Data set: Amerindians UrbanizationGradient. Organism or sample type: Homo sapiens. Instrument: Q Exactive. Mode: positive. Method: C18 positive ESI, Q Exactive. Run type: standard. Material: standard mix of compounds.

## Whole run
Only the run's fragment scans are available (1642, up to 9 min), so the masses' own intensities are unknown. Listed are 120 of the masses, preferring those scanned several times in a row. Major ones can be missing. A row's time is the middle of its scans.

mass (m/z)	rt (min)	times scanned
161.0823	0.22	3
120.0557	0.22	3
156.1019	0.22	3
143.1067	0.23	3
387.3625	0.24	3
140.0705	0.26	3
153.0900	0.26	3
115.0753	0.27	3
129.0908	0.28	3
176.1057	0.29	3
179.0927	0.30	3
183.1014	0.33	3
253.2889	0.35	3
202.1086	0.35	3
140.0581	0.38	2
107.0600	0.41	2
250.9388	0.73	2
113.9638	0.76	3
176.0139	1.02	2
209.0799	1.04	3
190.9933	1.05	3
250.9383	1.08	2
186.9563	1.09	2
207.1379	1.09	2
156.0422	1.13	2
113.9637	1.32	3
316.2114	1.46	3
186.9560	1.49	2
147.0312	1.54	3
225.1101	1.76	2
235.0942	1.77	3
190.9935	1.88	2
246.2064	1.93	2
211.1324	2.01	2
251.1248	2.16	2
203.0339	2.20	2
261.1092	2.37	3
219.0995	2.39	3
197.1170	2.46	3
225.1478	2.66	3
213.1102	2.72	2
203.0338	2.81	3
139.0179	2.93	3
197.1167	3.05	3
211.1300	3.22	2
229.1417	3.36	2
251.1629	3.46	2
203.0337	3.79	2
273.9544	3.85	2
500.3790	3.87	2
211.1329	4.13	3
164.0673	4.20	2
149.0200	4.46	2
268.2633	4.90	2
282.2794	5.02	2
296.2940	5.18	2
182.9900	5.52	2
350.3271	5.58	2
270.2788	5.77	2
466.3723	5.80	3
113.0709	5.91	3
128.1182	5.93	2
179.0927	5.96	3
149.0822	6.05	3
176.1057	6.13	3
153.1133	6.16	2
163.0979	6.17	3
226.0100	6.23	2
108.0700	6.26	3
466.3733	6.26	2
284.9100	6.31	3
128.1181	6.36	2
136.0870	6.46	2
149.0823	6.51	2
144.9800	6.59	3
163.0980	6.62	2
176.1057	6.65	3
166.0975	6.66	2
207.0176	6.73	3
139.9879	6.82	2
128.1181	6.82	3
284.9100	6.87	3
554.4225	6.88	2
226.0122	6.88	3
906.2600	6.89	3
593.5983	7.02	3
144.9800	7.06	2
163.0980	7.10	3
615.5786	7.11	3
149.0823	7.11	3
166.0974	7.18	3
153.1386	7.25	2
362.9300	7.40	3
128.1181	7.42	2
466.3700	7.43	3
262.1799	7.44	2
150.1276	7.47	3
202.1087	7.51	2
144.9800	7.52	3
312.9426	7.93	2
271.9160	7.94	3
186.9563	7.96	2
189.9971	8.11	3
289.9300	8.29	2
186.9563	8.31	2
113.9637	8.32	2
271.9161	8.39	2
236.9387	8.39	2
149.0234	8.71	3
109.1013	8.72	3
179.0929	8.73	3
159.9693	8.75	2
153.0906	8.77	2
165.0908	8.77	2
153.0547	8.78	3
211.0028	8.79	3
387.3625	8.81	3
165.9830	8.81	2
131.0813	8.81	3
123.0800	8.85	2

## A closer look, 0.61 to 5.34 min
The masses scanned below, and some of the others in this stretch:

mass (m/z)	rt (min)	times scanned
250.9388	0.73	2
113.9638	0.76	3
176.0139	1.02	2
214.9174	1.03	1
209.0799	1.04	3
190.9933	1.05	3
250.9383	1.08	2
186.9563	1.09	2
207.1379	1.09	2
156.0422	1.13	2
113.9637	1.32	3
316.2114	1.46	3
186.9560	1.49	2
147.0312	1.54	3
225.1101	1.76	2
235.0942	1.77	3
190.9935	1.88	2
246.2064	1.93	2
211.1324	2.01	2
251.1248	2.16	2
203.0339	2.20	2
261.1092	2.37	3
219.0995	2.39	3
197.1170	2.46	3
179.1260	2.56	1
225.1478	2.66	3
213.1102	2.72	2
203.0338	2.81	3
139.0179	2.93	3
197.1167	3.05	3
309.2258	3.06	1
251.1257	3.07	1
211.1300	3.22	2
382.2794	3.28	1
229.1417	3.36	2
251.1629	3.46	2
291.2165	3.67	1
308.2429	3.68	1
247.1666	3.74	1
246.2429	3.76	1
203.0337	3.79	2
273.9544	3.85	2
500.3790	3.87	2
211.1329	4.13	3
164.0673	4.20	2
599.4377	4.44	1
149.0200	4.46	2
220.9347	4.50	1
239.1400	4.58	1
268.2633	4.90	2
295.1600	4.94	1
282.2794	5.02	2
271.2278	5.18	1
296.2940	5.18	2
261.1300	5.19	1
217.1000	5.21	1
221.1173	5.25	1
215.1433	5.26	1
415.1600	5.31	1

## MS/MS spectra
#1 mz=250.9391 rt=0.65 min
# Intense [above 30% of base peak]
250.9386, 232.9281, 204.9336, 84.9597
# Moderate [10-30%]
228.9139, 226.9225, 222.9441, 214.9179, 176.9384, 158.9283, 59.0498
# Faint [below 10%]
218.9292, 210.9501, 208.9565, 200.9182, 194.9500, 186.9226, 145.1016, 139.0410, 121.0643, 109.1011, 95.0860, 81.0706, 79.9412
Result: Likely inorganic or metal-containing ion. (p = 0.80)

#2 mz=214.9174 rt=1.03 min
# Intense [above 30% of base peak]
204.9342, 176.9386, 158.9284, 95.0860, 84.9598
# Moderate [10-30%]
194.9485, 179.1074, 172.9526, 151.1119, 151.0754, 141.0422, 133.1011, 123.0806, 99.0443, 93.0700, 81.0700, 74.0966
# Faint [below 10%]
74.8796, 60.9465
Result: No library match. No confident formula.

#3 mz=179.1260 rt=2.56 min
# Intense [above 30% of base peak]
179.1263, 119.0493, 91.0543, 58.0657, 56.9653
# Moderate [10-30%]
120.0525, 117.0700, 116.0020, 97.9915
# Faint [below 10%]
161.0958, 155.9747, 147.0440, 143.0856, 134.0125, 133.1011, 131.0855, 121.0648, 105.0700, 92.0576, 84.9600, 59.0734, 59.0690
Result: Ion formula C11H16NO+; adduct and structure open. What was isolated is the M+1 isotope of that ion. (p = 0.98)

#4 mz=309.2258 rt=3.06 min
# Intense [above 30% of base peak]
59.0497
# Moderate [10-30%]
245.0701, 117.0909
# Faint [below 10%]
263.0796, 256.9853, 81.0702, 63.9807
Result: Ion C15H33O6+, likely [M+H]+ of C15H32O6; structure open. (p = 0.96). Likely class: Organooxygen compounds.
Assigned peaks: 59.0497 C3H7O+; 81.0702 C6H9+; 117.0909 C6H13O2+
Ranked candidates for C15H32O6 [M+H]+: PPG (5), CC(O)COC(C)COC(C)COC(C)COC(C)CO: 0.28; CC(O)COCC(C)OC(C)COCC(C)OC(C)CO: 0.08; CC(O)COC(C)COCC(C)OCC(C)OCC(C)O: 0.04; OCCCOCCCOCCCOCCCOCCCO: 0.03; other: 0.57

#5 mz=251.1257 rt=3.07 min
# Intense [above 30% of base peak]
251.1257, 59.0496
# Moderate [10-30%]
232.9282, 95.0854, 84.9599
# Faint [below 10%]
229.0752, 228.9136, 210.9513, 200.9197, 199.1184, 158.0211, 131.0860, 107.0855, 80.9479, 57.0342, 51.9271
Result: Ion formula C12H20NaO4+; adduct and structure open. This ion alone may not settle the call. (p = 0.95).
Assigned peaks: 57.0342 C3H5O+; 59.0496 C3H7O+; 95.0854 C7H11+; 107.0855 C8H11+; 131.0860 C10H11+; 251.1257 C12H20NaO4+ precursor

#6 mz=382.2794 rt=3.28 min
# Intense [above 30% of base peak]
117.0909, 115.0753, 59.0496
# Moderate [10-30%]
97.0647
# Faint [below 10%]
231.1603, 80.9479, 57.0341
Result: Ion C18H40NO7+, likely [M+NH4]+ of C18H36O7; structure open. (p = 0.98). Likely class: Organooxygen compounds.
Assigned peaks: 57.0341 C3H5O+; 59.0496 C3H7O+; 97.0647 C6H9O+; 115.0753 C6H11O2+; 117.0909 C6H13O2+

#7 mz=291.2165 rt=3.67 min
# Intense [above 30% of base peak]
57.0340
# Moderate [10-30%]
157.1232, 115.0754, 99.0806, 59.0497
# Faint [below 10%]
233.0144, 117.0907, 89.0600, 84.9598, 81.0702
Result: [M+H]+ of C15H30O5; a weak lead is C=CCOCC(C)OCC(C)OCC(C)OCC(C)O or something close to it. (p = 0.51).
Assigned peaks: 57.0340 C3H5O+; 59.0497 C3H7O+; 81.0702 C6H9+; 99.0806 C6H11O+; 115.0754 C6H11O2+; 157.1232 C9H17O2+
Ranked candidates for C15H30O5 [M+H]+: C=CCOCC(C)OCC(C)OCC(C)OCC(C)O: 0.40; 2-[2-[2-(2-prop-2-enoxypropoxy)propoxy]propoxy]propan-1-ol, C=CCOC(C)COC(C)COC(C)COC(C)CO: 0.18; other: 0.42

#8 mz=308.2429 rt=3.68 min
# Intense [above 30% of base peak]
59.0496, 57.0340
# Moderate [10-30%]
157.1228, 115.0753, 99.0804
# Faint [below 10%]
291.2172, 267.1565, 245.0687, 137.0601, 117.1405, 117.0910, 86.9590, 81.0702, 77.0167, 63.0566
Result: Appears at about the same time as scan 7, and together they fit one molecule, C15H30O5, as [M+H]+ there and [M+NH4]+ here. That would make the ion C15H34NO5+.
Assigned peaks: 57.0340 C3H5O+; 59.0496 C3H7O+; 99.0804 C6H11O+; 115.0753 C6H11O2+; 117.0910 C6H13O2+; 157.1228 C9H17O2+; 291.2172 C15H31O5+ loss of NH3
Ranked candidates for C15H30O5 [M+NH4]+: C=CCOCC(C)OCC(C)OCC(C)OCC(C)O: 0.44; 2-[2-[2-(2-prop-2-enoxypropoxy)propoxy]propoxy]propan-1-ol, C=CCOC(C)COC(C)COC(C)COC(C)CO: 0.09; CC1COC(C)COC(C)COC(C)COC(C)CO1 (in silico): 0.03; other: 0.44

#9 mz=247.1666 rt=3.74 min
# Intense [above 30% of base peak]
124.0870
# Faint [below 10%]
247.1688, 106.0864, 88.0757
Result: Ion formula C12H19N6+; adduct and structure open. (p = 0.97).
Assigned peaks: 124.0870 C6H10N3+; 247.1688 C12H19N6+ precursor

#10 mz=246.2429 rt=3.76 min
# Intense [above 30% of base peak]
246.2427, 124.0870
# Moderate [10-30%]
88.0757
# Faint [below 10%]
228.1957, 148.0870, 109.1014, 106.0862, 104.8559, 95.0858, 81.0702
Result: Best ion formula, uncertain: C14H32NO2+.

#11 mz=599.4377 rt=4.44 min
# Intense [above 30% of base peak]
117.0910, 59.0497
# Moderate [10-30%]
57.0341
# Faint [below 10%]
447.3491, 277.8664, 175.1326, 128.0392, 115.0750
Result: [M+H]+ of PPG (10) (C30H62O11); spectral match. CC(O)COC(C)COC(C)COC(C)COC(C)COC(C)COC(C)COC(C)COC(C)COC(C)CO. Class: Organic oxygen compounds > Organooxygen compounds.
Assigned peaks: 57.0341 C3H5O+; 59.0497 C3H7O+; 115.0750 C6H11O2+; 117.0910 C6H13O2+; 175.1326 C9H19O3+

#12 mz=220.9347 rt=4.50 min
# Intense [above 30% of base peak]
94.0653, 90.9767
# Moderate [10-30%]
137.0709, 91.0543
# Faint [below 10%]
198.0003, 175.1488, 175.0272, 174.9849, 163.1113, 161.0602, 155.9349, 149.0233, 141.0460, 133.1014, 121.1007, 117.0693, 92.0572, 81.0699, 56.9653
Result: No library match. No confident formula.

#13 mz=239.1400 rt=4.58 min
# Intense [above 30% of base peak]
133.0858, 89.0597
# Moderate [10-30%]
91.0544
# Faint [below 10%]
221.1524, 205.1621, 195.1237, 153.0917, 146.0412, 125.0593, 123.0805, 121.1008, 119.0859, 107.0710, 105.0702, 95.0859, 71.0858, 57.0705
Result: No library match. Tentative formulas, best first: C10H24O4P+ 0.23. Fragments with one fitting formula: 133.0858 C6H13O3+, 123.0805 C8H11O+, 121.1008 C9H13+, 119.0859 C9H11+, 105.0702 C8H9+, 95.0859 C7H11+, 91.0544 C7H7+, 89.0597 C4H9O2+, 71.0858 C5H11+, 57.0705 C4H9+. Often a marker: 133.0858 (polyethylene glycol unit), 89.0597 (polyethylene glycol unit); isomers are possible.

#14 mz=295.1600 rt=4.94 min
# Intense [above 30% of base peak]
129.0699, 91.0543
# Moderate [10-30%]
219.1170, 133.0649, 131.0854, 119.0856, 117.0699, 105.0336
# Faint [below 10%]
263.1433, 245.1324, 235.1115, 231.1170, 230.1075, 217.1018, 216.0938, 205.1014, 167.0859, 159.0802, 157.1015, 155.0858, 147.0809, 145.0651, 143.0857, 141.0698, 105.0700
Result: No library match. No confident formula. Fragments with one fitting formula: 91.0543 C7H7+. Often a marker: 91.0543 (benzyl or tropylium); isomers are possible.

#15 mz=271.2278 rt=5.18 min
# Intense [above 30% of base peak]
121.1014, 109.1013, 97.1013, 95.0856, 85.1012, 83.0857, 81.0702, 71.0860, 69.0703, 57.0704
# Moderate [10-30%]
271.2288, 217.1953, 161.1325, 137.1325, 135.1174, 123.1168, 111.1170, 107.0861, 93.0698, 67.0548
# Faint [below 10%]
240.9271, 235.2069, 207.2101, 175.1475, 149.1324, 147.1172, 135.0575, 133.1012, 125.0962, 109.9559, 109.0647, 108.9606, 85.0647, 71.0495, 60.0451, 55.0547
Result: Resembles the [M+H]+ spectrum of 8-hydroxy-8-(3-octyloxiran-2-yl)octanoic acid (CCCCCCCCC1OC1C(O)CCCCCCC(=O)O, m/z 315.2530); the precursor differs by -C2H4O. Ion C16H31O3+, neutral C16H30O3. The link is tentative.
Assigned peaks: 55.0547 C4H7+; 57.0704 C4H9+; 67.0548 C5H7+; 69.0703 C5H9+; 71.0860 C5H11+; 81.0702 C6H9+; 83.0857 C6H11+; 93.0698 C7H9+; 95.0856 C7H11+; 97.1013 C7H13+; 107.0861 C8H11+; 109.1013 C8H13+; 111.1170 C8H15+; 121.1014 C9H13+; 123.1168 C9H15+; 125.0962 C8H13O+; 133.1012 C10H13+; 135.1174 C10H15+; 137.1325 C10H17+; 217.1953 C16H25+ loss of 3 H2O; 271.2288 C16H31O3+ precursor

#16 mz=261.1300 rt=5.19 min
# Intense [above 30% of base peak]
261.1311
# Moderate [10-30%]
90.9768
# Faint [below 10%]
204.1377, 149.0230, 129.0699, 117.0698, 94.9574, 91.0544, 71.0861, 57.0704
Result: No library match. No confident formula. Fragments with one fitting formula: 129.0699 C10H9+, 117.0698 C9H9+, 91.0544 C7H7+, 71.0861 C5H11+, 57.0704 C4H9+. Often a marker: 91.0544 (benzyl or tropylium); isomers are possible.

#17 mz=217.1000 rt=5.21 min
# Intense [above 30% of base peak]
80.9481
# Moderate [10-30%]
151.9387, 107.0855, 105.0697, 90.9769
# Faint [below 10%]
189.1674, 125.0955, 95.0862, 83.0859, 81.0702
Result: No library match. No confident formula. Fragments with one fitting formula: 107.0855 C8H11+, 95.0862 C7H11+, 83.0859 C6H11+, 81.0702 C6H9+.

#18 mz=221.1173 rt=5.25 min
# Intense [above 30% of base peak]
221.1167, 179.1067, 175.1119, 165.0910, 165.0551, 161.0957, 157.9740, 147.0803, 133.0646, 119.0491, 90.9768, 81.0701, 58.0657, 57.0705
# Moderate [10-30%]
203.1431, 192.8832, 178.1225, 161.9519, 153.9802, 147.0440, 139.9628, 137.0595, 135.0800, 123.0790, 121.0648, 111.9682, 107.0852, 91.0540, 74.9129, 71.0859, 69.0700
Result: Ion C13H17O3+, likely [M+H]+ of C13H16O3; structure open. (p = 0.84).
Assigned peaks: 57.0705 C4H9+; 69.0700 C5H9+; 71.0859 C5H11+; 81.0701 C6H9+; 91.0540 C7H7+; 107.0852 C8H11+; 119.0491 C8H7O+; 121.0648 C8H9O+; 133.0646 C9H9O+ loss of C4H8O2; 135.0800 C9H11O+ loss of C4H6O2; 137.0595 C8H9O2+ loss of C5H8O; 147.0440 C9H7O2+ loss of C4H10O; 147.0803 C10H11O+ loss of C3H6O2; 161.0957 C11H13O+ loss of C2H4O2; 165.0551 C9H9O3+ loss of C4H8; 165.0910 C10H13O2+ loss of C3H4O; 175.1119 C12H15O+ loss of CH2O2; 179.1067 C11H15O2+ loss of C2H2O; 221.1167 C13H17O3+ precursor

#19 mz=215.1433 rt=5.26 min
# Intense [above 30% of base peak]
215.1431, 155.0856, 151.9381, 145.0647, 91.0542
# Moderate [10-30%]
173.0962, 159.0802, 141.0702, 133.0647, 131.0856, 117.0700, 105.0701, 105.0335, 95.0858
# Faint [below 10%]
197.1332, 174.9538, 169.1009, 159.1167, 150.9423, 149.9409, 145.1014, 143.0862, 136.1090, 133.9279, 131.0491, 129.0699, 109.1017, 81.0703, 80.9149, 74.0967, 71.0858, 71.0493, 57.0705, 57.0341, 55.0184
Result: Ion formula C15H19O+; adduct and structure open. (p = 0.98).
Assigned peaks: 55.0184 C3H3O+; 57.0341 C3H5O+; 57.0705 C4H9+; 71.0493 C4H7O+; 71.0858 C5H11+; 81.0703 C6H9+; 91.0542 C7H7+; 95.0858 C7H11+; 105.0335 C7H5O+; 105.0701 C8H9+; 109.1017 C8H13+; 117.0700 C9H9+ loss of C6H10O; 129.0699 C10H9+ loss of C5H10O; 131.0491 C9H7O+ loss of C6H12; 131.0856 C10H11+ loss of C5H8O; 133.0647 C9H9O+ loss of C6H10; 141.0702 C11H9+ loss of C4H10O; 143.0862 C11H11+ loss of C4H8O; 145.0647 C10H9O+ loss of C5H10; 145.1014 C11H13+ loss of C4H6O; 155.0856 C12H11+ loss of C3H8O; 159.0802 C11H11O+ loss of C4H8; 159.1167 C12H15+ loss of C3H4O; 169.1009 C13H13+ loss of C2H6O; 173.0962 C12H13O+ loss of C3H6; 197.1332 C15H17+ loss of H2O; 215.1431 C15H19O+ precursor

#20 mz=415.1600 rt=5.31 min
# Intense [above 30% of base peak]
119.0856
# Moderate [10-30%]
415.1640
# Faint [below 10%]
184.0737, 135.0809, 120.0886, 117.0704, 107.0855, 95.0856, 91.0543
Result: Level 4: C19H26O10 | [M+H]+.
Assigned peaks: 119.0856 C9H11+; 135.0809 C9H11O+; 415.1640 C19H27O10+ precursor

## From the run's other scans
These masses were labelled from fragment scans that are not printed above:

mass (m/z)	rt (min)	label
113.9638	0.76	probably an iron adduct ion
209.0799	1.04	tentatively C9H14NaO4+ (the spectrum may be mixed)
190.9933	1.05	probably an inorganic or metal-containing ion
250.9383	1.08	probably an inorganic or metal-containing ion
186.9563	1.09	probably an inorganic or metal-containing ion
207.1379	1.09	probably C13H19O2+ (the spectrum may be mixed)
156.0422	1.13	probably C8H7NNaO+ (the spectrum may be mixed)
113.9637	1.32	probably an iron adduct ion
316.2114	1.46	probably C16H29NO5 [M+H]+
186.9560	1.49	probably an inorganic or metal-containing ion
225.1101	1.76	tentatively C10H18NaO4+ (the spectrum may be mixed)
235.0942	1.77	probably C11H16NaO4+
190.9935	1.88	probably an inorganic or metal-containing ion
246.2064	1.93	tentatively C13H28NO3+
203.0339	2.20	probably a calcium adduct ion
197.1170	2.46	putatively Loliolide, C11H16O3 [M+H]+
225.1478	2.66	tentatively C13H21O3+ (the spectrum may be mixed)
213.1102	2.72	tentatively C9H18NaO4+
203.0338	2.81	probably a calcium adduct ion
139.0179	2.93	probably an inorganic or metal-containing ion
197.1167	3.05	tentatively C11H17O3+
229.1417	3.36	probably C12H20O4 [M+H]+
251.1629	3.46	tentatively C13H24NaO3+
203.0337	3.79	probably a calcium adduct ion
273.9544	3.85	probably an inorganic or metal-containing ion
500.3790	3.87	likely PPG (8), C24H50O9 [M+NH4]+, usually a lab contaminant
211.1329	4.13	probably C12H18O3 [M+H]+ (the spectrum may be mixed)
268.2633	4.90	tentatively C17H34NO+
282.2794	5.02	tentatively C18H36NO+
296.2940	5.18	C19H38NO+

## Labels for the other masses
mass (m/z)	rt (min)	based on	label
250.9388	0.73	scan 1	probably an inorganic or metal-containing ion
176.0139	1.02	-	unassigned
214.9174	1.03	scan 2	unassigned
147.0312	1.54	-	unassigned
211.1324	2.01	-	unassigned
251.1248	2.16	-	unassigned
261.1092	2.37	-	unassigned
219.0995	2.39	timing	probably [M+Na]+ of the molecule that gives 197.1170 (putatively Loliolide)
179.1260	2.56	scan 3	perhaps an isotope peak of C11H16NO+
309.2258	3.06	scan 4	probably C15H32O6 [M+H]+
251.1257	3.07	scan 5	probably C12H20NaO4+
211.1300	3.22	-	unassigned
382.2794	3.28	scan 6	probably C18H36O7 [M+NH4]+
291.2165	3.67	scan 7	tentatively C=CCOCC(C)OCC(C)OCC(C)OCC(C)O or an isomer, C15H30O5 [M+H]+, usually a lab contaminant
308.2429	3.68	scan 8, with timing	probably [M+NH4]+ of the molecule that gives 291.2165 (tentatively C=CCOCC(C)OCC(C)OCC(C)OCC(C)O or an isomer), usually a lab contaminant
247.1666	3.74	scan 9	C12H19N6+
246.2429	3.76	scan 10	tentatively C14H32NO2+
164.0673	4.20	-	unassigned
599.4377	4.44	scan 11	putatively PPG (10), C30H62O11 [M+H]+, usually a lab contaminant
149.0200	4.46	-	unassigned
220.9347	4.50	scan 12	unassigned
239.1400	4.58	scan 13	unassigned
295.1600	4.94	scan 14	unassigned
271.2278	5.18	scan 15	probably C16H30O3 [M+H]+
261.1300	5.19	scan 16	unassigned
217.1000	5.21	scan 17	unassigned
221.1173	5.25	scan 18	probably C13H16O3 [M+H]+
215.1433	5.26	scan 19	C15H19O+
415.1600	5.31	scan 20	probably C19H26O10 [M+H]+

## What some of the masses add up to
- At 2.46 min, 2 masses probably come from one molecule, putatively Loliolide (C11H16O3): 197.1170 [M+H]+ and 219.0995 [M+Na]+.
- At 3.67 min, 2 masses probably come from one molecule, tentatively C=CCOCC(C)OCC(C)OCC(C)OCC(C)O or an isomer (C15H30O5), usually a lab contaminant: 291.2165 [M+H]+ and 308.2429 [M+NH4]+.